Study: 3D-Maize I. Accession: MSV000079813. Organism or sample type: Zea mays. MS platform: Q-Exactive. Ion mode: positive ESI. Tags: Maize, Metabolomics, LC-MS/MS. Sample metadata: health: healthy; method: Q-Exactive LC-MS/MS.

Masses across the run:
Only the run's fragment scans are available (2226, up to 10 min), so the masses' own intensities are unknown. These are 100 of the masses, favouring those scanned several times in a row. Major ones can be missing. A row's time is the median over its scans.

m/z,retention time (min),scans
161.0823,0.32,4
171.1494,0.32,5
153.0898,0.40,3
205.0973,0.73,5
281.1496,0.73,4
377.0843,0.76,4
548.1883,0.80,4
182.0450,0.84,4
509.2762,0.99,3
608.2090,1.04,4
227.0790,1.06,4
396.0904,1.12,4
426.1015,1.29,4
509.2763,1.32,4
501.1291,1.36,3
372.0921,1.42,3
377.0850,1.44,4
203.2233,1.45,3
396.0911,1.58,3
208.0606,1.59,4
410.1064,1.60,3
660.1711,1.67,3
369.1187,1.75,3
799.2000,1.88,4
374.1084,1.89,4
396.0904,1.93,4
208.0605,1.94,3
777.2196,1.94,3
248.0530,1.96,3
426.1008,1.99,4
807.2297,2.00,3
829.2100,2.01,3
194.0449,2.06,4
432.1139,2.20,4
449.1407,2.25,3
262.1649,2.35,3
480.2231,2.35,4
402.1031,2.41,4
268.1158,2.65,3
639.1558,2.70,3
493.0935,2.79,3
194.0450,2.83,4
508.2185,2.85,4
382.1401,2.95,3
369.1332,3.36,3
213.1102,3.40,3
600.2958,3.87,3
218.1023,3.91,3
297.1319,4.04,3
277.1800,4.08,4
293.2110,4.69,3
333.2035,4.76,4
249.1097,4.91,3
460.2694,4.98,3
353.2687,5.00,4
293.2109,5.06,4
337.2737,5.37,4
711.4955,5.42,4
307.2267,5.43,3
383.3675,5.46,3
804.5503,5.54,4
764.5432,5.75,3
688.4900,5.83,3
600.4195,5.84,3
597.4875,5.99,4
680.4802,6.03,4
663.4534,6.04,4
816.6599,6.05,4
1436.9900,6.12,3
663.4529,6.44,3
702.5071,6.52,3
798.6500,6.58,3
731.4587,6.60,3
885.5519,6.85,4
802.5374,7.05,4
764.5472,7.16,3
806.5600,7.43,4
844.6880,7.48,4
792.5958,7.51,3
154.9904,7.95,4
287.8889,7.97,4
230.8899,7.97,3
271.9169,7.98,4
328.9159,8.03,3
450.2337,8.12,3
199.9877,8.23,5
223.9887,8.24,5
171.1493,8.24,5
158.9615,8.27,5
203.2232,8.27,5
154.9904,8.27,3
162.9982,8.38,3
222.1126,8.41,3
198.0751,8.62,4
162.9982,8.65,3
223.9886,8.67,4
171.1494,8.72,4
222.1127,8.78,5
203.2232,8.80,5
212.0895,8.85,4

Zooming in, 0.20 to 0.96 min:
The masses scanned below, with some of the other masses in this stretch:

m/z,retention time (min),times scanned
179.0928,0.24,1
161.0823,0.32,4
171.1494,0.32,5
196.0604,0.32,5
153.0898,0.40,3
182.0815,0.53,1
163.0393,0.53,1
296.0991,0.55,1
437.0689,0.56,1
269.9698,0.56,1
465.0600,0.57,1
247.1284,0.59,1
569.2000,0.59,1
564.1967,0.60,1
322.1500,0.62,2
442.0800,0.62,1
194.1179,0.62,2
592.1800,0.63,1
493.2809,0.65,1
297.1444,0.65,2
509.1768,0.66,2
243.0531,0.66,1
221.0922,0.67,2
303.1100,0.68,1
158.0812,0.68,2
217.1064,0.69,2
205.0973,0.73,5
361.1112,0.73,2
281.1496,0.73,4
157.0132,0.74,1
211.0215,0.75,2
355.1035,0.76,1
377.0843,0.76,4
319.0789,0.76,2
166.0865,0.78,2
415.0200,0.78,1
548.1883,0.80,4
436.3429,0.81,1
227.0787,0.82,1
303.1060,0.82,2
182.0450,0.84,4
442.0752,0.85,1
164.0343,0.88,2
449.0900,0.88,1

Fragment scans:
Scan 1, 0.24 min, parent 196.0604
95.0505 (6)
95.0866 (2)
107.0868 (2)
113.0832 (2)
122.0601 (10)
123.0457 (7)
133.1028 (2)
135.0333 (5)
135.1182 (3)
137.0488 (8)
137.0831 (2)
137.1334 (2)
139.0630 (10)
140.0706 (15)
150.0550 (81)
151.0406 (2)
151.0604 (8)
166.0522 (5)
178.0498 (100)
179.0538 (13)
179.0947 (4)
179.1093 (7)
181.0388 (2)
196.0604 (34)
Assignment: C9H10NO4+; most likely C9H9NO4 as [M+H]+. No structure assigned. Estimated probability 0.92.
Possible structures for C9H9NO4 [M+H]+ (probability):
- 2-Hydroxy-7-methoxy-2H-1,4-benzoxazin-3(4H)-one, COc1ccc2c(c1)OC(O)C(=O)N2 37%
- something else 63%
Peak assignments:
- 196.0604 = C9H10NO4+ precursor
- 178.0498 = C9H8NO3+ (loss of H2O)
- 150.0550 = C8H8NO2+ (loss of CH2O2)
- 140.0706 = C7H10NO2+ (loss of C2O2)
- 122.0601 = C7H8NO+ (loss of C2H2O3)

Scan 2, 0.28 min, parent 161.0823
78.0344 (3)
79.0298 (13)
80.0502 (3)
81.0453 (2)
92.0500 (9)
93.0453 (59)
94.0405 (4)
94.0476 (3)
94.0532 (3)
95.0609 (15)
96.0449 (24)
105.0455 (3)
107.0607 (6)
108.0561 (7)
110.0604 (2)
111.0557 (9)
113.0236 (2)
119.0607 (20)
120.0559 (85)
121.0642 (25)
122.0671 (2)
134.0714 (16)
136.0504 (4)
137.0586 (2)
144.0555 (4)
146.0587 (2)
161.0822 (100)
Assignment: Ion formula C8H9N4+; adduct and structure open. Estimated probability 1.00.
Peak assignments:
- 161.0822 = C8H9N4+ precursor
- 144.0555 = C8H6N3+ (loss of NH3)
- 134.0714 = C7H8N3+ (loss of HCN)
- 121.0642 = C6H7N3+•
- 120.0559 = C6H6N3+ (loss of C2H3N)
- 119.0607 = C7H7N2+ (loss of CH2N2)
- 108.0561 = C5H6N3+ (loss of C3H3N)
- 107.0607 = C6H7N2+ (loss of C2H2N2)
- 95.0609 = C5H7N2+ (loss of C3H2N2)
- 94.0405 = C4H4N3+ (loss of C4H5N)
- 93.0453 = C5H5N2+ (loss of C3H4N2)
- 92.0500 = C6H6N+ (loss of C2H3N3)
- 79.0298 = C4H3N2+ (loss of C4H6N2)

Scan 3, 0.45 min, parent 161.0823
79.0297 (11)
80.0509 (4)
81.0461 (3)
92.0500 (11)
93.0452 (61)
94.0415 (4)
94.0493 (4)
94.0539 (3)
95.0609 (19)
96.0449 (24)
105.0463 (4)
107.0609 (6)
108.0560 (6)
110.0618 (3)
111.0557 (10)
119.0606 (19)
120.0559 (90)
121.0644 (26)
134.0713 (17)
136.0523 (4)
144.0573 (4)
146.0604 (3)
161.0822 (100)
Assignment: Ion formula C8H9N4+; adduct and structure open. Estimated probability 1.00.
Peak assignments:
- 161.0822 = C8H9N4+ precursor
- 134.0713 = C7H8N3+ (loss of HCN)
- 121.0644 = C6H7N3+•
- 120.0559 = C6H6N3+ (loss of C2H3N)
- 119.0606 = C7H7N2+ (loss of CH2N2)
- 108.0560 = C5H6N3+ (loss of C3H3N)
- 107.0609 = C6H7N2+ (loss of C2H2N2)
- 95.0609 = C5H7N2+ (loss of C3H2N2)
- 93.0452 = C5H5N2+ (loss of C3H4N2)
- 92.0500 = C6H6N+ (loss of C2H3N3)
- 79.0297 = C4H3N2+ (loss of C4H6N2)

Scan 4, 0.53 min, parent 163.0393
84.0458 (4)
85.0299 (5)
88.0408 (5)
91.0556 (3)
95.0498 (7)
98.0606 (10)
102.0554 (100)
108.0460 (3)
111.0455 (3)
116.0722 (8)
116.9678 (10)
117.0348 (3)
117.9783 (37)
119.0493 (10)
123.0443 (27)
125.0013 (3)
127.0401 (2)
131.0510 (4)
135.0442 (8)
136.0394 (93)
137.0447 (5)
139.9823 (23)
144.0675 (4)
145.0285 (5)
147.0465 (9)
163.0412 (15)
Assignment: Best ion formula, uncertain: C9H7O3+. Some main peaks are unassigned, so the spectrum may be mixed.

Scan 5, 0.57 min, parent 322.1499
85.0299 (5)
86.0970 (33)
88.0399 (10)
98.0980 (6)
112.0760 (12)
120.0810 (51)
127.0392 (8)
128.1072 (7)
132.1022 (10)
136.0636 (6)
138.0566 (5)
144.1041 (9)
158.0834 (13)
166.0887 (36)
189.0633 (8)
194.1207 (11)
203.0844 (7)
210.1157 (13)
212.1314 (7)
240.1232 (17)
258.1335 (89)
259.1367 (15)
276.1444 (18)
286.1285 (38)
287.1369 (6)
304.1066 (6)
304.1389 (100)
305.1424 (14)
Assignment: C13H24NO8+; most likely C13H23NO8 as [M+H]+. No structure assigned. Estimated probability 0.99. Class: Carboxylic acids and derivatives.
Peak assignments:
- 304.1389 = C13H22NO7+ (loss of H2O)
- 286.1285 = C13H20NO6+ (loss of 2 H2O)
- 276.1444 = C12H22NO6+ (loss of CH2O2)
- 258.1335 = C12H20NO5+ (loss of CH2O2 + H2O)
- 240.1232 = C12H18NO4+
- 132.1022 = C6H14NO2+
- 128.1072 = C7H14NO+
- 127.0392 = C6H7O3+
- 120.0810 = C8H10N+
- 112.0760 = C6H10NO+
- 88.0399 = C3H6NO2+
- 86.0970 = C5H12N+

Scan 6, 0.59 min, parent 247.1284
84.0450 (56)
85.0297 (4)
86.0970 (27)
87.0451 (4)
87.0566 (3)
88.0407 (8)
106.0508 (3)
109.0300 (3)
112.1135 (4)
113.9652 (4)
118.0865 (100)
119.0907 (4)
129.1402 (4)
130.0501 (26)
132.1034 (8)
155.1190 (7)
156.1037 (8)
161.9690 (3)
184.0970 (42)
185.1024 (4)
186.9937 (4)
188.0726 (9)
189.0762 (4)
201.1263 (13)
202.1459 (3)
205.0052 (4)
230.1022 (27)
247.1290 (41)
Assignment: [M+H]+ of C10H18N2O5; best candidate, uncertain: gamma-glutamylvaline, CC(C)C(NC(=O)CCC(N)C(=O)O)C(=O)O. Estimated probability 0.69. Class: Carboxylic acids and derivatives.
Possible structures for C10H18N2O5 [M+H]+ (probability):
- gamma-glutamylvaline, CC(C)C(NC(=O)CCC(N)C(=O)O)C(=O)O 69%
- 2-amino-5-[[(1S)-1-carboxybutyl]amino]-5-oxopentanoic acid, CCCC(NC(=O)CCC(N)C(=O)O)C(=O)O 8%
- something else 23%
Peak assignments:
- 247.1290 = C10H19N2O5+ precursor
- 230.1022 = C10H16NO5+ (loss of NH3)
- 184.0970 = C9H14NO3+ (loss of CH5NO2)
- 155.1190 = C8H15N2O+ (loss of C2H4O4)
- 130.0501 = C5H8NO3+
- 118.0865 = C5H12NO2+
- 86.0970 = C5H12N+
- 85.0297 = C4H5O2+
- 84.0450 = C4H6NO+

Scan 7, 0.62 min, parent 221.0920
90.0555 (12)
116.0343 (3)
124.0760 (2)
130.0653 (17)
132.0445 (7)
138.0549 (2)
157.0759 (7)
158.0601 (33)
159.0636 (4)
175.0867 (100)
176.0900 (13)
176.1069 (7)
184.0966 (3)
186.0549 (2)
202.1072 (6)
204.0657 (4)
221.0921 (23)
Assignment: [M+H]+ of C11H12N2O3; best candidate, uncertain: Oxindolylalanine, NC(CC1C(=O)Nc2ccccc21)C(=O)O. Estimated probability 0.62.
Possible structures for C11H12N2O3 [M+H]+ (probability):
- Oxindolylalanine, NC(CC1C(=O)Nc2ccccc21)C(=O)O 62%
- O=C(O)C1CC2c3ccccc3NOC2N1 4%
- 2-(3-amino-2-oxo-3,4-dihydro-1H-quinolin-4-yl)acetic acid, NC1C(=O)Nc2ccccc2C1CC(=O)O 4%
- O=C(O)C1CC2(O)c3ccccc3NC2N1 3%
- something else 27%
Peak assignments:
- 221.0921 = C11H13N2O3+ precursor
- 175.0867 = C10H11N2O+ (loss of CH2O2)
- 158.0601 = C10H8NO+ (loss of CH5NO2)
- 157.0759 = C10H9N2+ (loss of CH2O2 + H2O)
- 132.0445 = C8H6NO+ (loss of C3H7NO2)
- 130.0653 = C9H8N+ (loss of C2H5NO3)
- 90.0555 = C3H8NO2+

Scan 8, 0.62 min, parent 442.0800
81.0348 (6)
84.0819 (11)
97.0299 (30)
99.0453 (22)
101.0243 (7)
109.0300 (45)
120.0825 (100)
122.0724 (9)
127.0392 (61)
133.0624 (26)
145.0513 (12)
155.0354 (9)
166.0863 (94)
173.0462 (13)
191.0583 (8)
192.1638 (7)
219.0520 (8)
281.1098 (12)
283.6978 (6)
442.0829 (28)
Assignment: Small ions: 145.0513 C7H5N4+, 127.0392 C6H7O3+, 101.0243 C4H5O3+.

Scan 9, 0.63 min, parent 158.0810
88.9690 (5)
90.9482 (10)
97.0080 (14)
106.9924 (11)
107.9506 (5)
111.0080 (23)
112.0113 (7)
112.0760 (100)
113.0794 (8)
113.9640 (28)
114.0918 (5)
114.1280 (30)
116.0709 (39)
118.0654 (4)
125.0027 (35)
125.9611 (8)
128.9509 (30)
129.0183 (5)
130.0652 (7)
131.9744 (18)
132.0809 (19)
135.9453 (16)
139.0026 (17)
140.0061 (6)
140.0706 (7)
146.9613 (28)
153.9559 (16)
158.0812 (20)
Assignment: Tentatively N-acetylproline, CC(=O)N1CCCC1C(=O)O or a related isomer (C7H11NO3, [M+H]+). Some main peaks are unassigned, so the spectrum may be mixed.

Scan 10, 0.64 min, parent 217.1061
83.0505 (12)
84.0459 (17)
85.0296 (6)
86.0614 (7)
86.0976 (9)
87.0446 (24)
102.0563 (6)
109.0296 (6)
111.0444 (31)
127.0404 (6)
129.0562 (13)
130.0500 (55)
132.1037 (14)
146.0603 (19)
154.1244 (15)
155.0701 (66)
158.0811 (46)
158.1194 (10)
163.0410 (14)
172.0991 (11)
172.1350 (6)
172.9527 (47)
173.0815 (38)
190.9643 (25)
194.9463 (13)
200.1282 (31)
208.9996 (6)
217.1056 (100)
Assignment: Small ions: 173.0815 C8H13O4+, 111.0444 C6H7O2+, 87.0446 C4H7O2+.

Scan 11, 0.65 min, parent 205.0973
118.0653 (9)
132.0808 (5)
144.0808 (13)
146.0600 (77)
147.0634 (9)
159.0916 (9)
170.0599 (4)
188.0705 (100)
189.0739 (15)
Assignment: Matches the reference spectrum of Tryptophan. Formula C11H12N2O2, ion [M+H]+, structure C(c1c[nH]c2ccccc12)C(N)C(=O)O. Could also be O=C(O)CNCc1c[nH]c2ccccc12. Belongs to Organoheterocyclic compounds / Indoles and derivatives.
Peak assignments:
- 188.0705 = C11H10NO2+ (loss of NH3)
- 170.0599 = C11H8NO+ (loss of H2O + NH3)
- 159.0916 = C10H11N2+ (loss of CH2O2)
- 146.0600 = C9H8NO+ (loss of C2H5NO)
- 144.0808 = C10H10N+ (loss of CH3NO2)
- 132.0808 = C9H10N+ (loss of C2H3NO2)
- 118.0653 = C8H8N+ (loss of C3H5NO2)

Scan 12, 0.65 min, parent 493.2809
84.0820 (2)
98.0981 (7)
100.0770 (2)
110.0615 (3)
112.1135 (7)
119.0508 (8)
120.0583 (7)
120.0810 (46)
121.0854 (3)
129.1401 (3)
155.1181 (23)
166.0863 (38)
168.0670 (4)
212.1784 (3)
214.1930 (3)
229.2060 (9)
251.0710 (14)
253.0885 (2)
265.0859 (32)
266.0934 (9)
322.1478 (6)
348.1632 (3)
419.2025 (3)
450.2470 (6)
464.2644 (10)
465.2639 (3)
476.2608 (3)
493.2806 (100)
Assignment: Best ion formula, uncertain: C28H37N4O4+. Estimated probability 0.56.
Possible structures for C28H36N4O4 [M+H]+ (probability):
- O=C1C2c3cc(ccc3OC2c2ccc(O)cc2)C2CC(O)=NCCCN1CCCCNCCCN2 19%
- O=C1CC2NCCCNCCCCN(CCCN1)C(=O)C=Cc1ccc(O)c(c1)Oc1ccc2cc1 12%
- something else 69%
Peak assignments:
- 493.2806 = C28H37N4O4+ precursor
- 266.0934 = C15H12N3O2+
- 265.0859 = C17H13O3+
- 251.0710 = C16H11O3+
- 168.0670 = C8H10NO3+
- 166.0863 = C9H12NO2+
- 155.1181 = C8H15N2O+
- 120.0810 = C8H10N+
- 120.0583 = C8H8O+•
- 100.0770 = C5H10NO+
- 84.0820 = C5H10N+

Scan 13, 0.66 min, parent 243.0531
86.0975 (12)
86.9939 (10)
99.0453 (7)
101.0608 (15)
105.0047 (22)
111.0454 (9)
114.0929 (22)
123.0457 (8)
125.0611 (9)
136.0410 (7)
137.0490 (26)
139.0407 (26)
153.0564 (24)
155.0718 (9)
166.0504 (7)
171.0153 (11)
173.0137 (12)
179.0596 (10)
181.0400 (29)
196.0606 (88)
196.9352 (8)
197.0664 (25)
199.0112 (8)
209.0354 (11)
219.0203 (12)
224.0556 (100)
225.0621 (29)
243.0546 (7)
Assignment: Comes out with scan 11, and together they fit one molecule, C11H12N2O2, as [M+H]+ there and [M+K]+ here. That would make the ion C11H12KN2O2+.

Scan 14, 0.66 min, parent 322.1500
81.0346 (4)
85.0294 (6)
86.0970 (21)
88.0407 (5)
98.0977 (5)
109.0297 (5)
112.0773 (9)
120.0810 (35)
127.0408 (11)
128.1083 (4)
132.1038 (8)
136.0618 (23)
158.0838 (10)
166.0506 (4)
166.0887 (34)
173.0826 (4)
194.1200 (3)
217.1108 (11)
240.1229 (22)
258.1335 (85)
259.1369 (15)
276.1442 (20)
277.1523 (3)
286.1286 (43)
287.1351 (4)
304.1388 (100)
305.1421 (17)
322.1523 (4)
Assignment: C13H24NO8+; most likely C13H23NO8 as [M+H]+. No structure assigned. Estimated probability 0.99. Class: Carboxylic acids and derivatives.
Peak assignments:
- 322.1523 = C13H24NO8+ precursor
- 304.1388 = C13H22NO7+ (loss of H2O)
- 286.1286 = C13H20NO6+ (loss of 2 H2O)
- 276.1442 = C12H22NO6+ (loss of CH2O2)
- 258.1335 = C12H20NO5+ (loss of CH2O2 + H2O)
- 240.1229 = C12H18NO4+
- 136.0618 = C4H10NO4+
- 120.0810 = C8H10N+
- 109.0297 = C6H5O2+
- 86.0970 = C5H12N+
- 85.0294 = C4H5O2+

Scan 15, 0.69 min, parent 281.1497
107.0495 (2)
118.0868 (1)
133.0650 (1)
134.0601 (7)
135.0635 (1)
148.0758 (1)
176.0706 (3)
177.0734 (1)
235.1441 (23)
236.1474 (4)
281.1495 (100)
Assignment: Best ion formula, uncertain: C14H21N2O4+. Estimated probability 0.90. Class: Carboxylic acids and derivatives.
Possible structures for C14H20N2O4 [M+H]+ (probability):
- CCC(C)C(N=Cc1c(CO)cnc(C)c1O)C(=O)O 17%
- Val-Tyr, CC(C)C(N)C(=O)NC(Cc1ccc(O)cc1)C(=O)O 3%
- something else 80%
Peak assignments:
- 281.1495 = C14H21N2O4+ precursor
- 235.1441 = C13H19N2O2+ (loss of CH2O2)
- 176.0706 = C10H10NO2+
- 134.0601 = C8H8NO+
- 133.0650 = C9H9O+
- 107.0495 = C7H7O+

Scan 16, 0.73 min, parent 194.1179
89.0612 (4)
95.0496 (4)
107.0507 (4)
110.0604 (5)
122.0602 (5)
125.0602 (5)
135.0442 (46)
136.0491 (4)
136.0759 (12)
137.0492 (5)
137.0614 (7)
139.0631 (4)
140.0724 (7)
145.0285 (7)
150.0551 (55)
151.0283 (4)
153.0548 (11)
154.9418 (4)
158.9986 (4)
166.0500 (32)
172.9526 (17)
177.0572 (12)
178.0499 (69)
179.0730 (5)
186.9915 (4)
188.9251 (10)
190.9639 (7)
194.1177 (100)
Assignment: Ion formula C11H16NO2+; adduct and structure open. A better scan would help confirm this.

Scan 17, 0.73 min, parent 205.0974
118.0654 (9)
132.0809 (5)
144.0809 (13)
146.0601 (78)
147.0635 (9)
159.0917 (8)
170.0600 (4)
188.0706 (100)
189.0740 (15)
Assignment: C11H12N2O2, seen as [M+H]+. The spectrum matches Tryptophan, NC(Cc1c[nH]c2ccccc12)C(=O)O (MSI level 2). The isomer O=C(O)CNCc1c[nH]c2ccccc12 fits about as well. Belongs to Indoles and derivatives.
Peak assignments:
- 188.0706 = C11H10NO2+ (loss of NH3)
- 170.0600 = C11H8NO+ (loss of H2O + NH3)
- 159.0917 = C10H11N2+ (loss of CH2O2)
- 146.0601 = C9H8NO+ (loss of C2H5NO)
- 144.0809 = C10H10N+ (loss of CH3NO2)
- 132.0809 = C9H10N+ (loss of C2H3NO2)
- 118.0654 = C8H8N+ (loss of C3H5NO2)

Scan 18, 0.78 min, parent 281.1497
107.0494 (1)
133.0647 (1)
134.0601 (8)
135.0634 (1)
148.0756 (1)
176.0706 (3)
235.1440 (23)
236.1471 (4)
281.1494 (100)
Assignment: Best ion formula, uncertain: C14H21N2O4+. Estimated probability 0.90. Class: Carboxylic acids and derivatives.
Possible structures for C14H20N2O4 [M+H]+ (probability):
- CCC(C)C(N=Cc1c(CO)cnc(C)c1O)C(=O)O 17%
- Val-Tyr, CC(C)C(N)C(=O)NC(Cc1ccc(O)cc1)C(=O)O 3%
- something else 80%
Peak assignments:
- 281.1494 = C14H21N2O4+ precursor
- 235.1440 = C13H19N2O2+ (loss of CH2O2)
- 176.0706 = C10H10NO2+
- 134.0601 = C8H8NO+
- 133.0647 = C9H9O+
- 107.0494 = C7H7O+

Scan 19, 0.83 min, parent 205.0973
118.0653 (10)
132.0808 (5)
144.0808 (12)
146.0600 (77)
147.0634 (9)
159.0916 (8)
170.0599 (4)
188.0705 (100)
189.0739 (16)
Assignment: Putatively Tryptophan (C11H12N2O2, [M+H]+): NC(Cc1c[nH]c2ccccc12)C(=O)O Ambiguous: O=C(O)CNCc1c[nH]c2ccccc12 fits too. Belongs to Indoles and derivatives.
Peak assignments:
- 188.0705 = C11H10NO2+ (loss of NH3)
- 170.0599 = C11H8NO+ (loss of H2O + NH3)
- 159.0916 = C10H11N2+ (loss of CH2O2)
- 146.0600 = C9H8NO+ (loss of C2H5NO)
- 144.0808 = C10H10N+ (loss of CH3NO2)
- 132.0808 = C9H10N+ (loss of C2H3NO2)
- 118.0653 = C8H8N+ (loss of C3H5NO2)

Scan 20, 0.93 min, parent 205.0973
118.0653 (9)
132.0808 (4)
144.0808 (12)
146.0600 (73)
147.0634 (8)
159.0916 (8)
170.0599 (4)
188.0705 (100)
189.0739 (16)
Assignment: Tryptophan, C11H12N2O2, [M+H]+, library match (level 2). SMILES NC(Cc1c[nH]c2ccccc12)C(=O)O The isomer O=C(O)CNCc1c[nH]c2ccccc12 fits about as well. Class: Organoheterocyclic compounds > Indoles and derivatives.
Peak assignments:
- 188.0705 = C11H10NO2+ (loss of NH3)
- 170.0599 = C11H8NO+ (loss of H2O + NH3)
- 159.0916 = C10H11N2+ (loss of CH2O2)
- 146.0600 = C9H8NO+ (loss of C2H5NO)
- 144.0808 = C10H10N+ (loss of CH3NO2)
- 132.0808 = C9H10N+ (loss of C2H3NO2)
- 118.0653 = C8H8N+ (loss of C3H5NO2)

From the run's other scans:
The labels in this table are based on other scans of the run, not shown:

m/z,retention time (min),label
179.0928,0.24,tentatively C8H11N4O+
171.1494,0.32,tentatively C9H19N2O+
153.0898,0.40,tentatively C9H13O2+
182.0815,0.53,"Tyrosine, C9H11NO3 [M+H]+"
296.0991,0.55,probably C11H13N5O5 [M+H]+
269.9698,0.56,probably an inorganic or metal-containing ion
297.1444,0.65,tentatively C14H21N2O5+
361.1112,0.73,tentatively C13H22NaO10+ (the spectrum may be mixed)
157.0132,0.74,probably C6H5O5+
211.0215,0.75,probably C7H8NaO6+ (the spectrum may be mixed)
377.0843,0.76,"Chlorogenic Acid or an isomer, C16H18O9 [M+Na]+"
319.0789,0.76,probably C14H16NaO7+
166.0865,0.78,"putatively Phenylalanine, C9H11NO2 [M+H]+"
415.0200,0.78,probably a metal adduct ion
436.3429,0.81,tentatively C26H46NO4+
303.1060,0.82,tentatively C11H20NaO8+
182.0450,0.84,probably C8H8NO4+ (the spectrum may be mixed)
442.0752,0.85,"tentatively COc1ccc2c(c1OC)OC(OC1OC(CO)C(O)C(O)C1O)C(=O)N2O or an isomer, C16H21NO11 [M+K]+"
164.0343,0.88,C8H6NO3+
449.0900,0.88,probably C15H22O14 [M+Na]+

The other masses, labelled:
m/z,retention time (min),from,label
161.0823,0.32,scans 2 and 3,C8H9N4+
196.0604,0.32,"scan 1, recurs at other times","probably C9H9NO4 [M+H]+ (perhaps background, or a peak's tail)"
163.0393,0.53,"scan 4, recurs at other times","tentatively C9H7O3+ (the spectrum may be mixed) (perhaps background, or a peak's tail)"
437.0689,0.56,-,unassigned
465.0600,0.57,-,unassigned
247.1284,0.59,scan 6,"tentatively gamma-glutamylvaline, C10H18N2O5 [M+H]+"
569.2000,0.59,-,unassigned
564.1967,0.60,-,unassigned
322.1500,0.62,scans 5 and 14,probably C13H23NO8 [M+H]+
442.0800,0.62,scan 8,unassigned
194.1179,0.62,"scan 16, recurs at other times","probably C11H16NO2+ (perhaps background, or a peak's tail)"
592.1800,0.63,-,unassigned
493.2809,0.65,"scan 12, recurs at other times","tentatively C28H37N4O4+ (perhaps background, or a peak's tail)"
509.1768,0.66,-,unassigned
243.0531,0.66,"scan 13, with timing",probably [M+K]+ of the molecule that gives 205.0973 (putatively Tryptophan or an isomer)
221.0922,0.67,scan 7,"tentatively Oxindolylalanine, C11H12N2O3 [M+H]+"
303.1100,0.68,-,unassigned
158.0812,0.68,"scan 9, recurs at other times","tentatively N-acetylproline or an isomer, C7H11NO3 [M+H]+ (the spectrum may be mixed) (perhaps background, or a peak's tail)"
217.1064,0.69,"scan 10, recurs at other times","unassigned (perhaps background, or a peak's tail)"
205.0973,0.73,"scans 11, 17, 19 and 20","putatively Tryptophan or an isomer, C11H12N2O2 [M+H]+"
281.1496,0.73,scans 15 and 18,tentatively C14H21N2O4+
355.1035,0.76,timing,probably [M+H]+ of the molecule that gives 377.0843 (Chlorogenic Acid or an isomer)
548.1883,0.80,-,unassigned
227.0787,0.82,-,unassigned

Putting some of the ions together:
- At 0.73 min, 2 masses probably come from one molecule, putatively Tryptophan or an isomer (C11H12N2O2): 205.0973 [M+H]+ and 243.0531 [M+K]+.
- At 0.76 min, 2 masses probably come from one molecule, Chlorogenic Acid or an isomer (C16H18O9): 377.0843 [M+Na]+ and 355.1035 [M+H]+.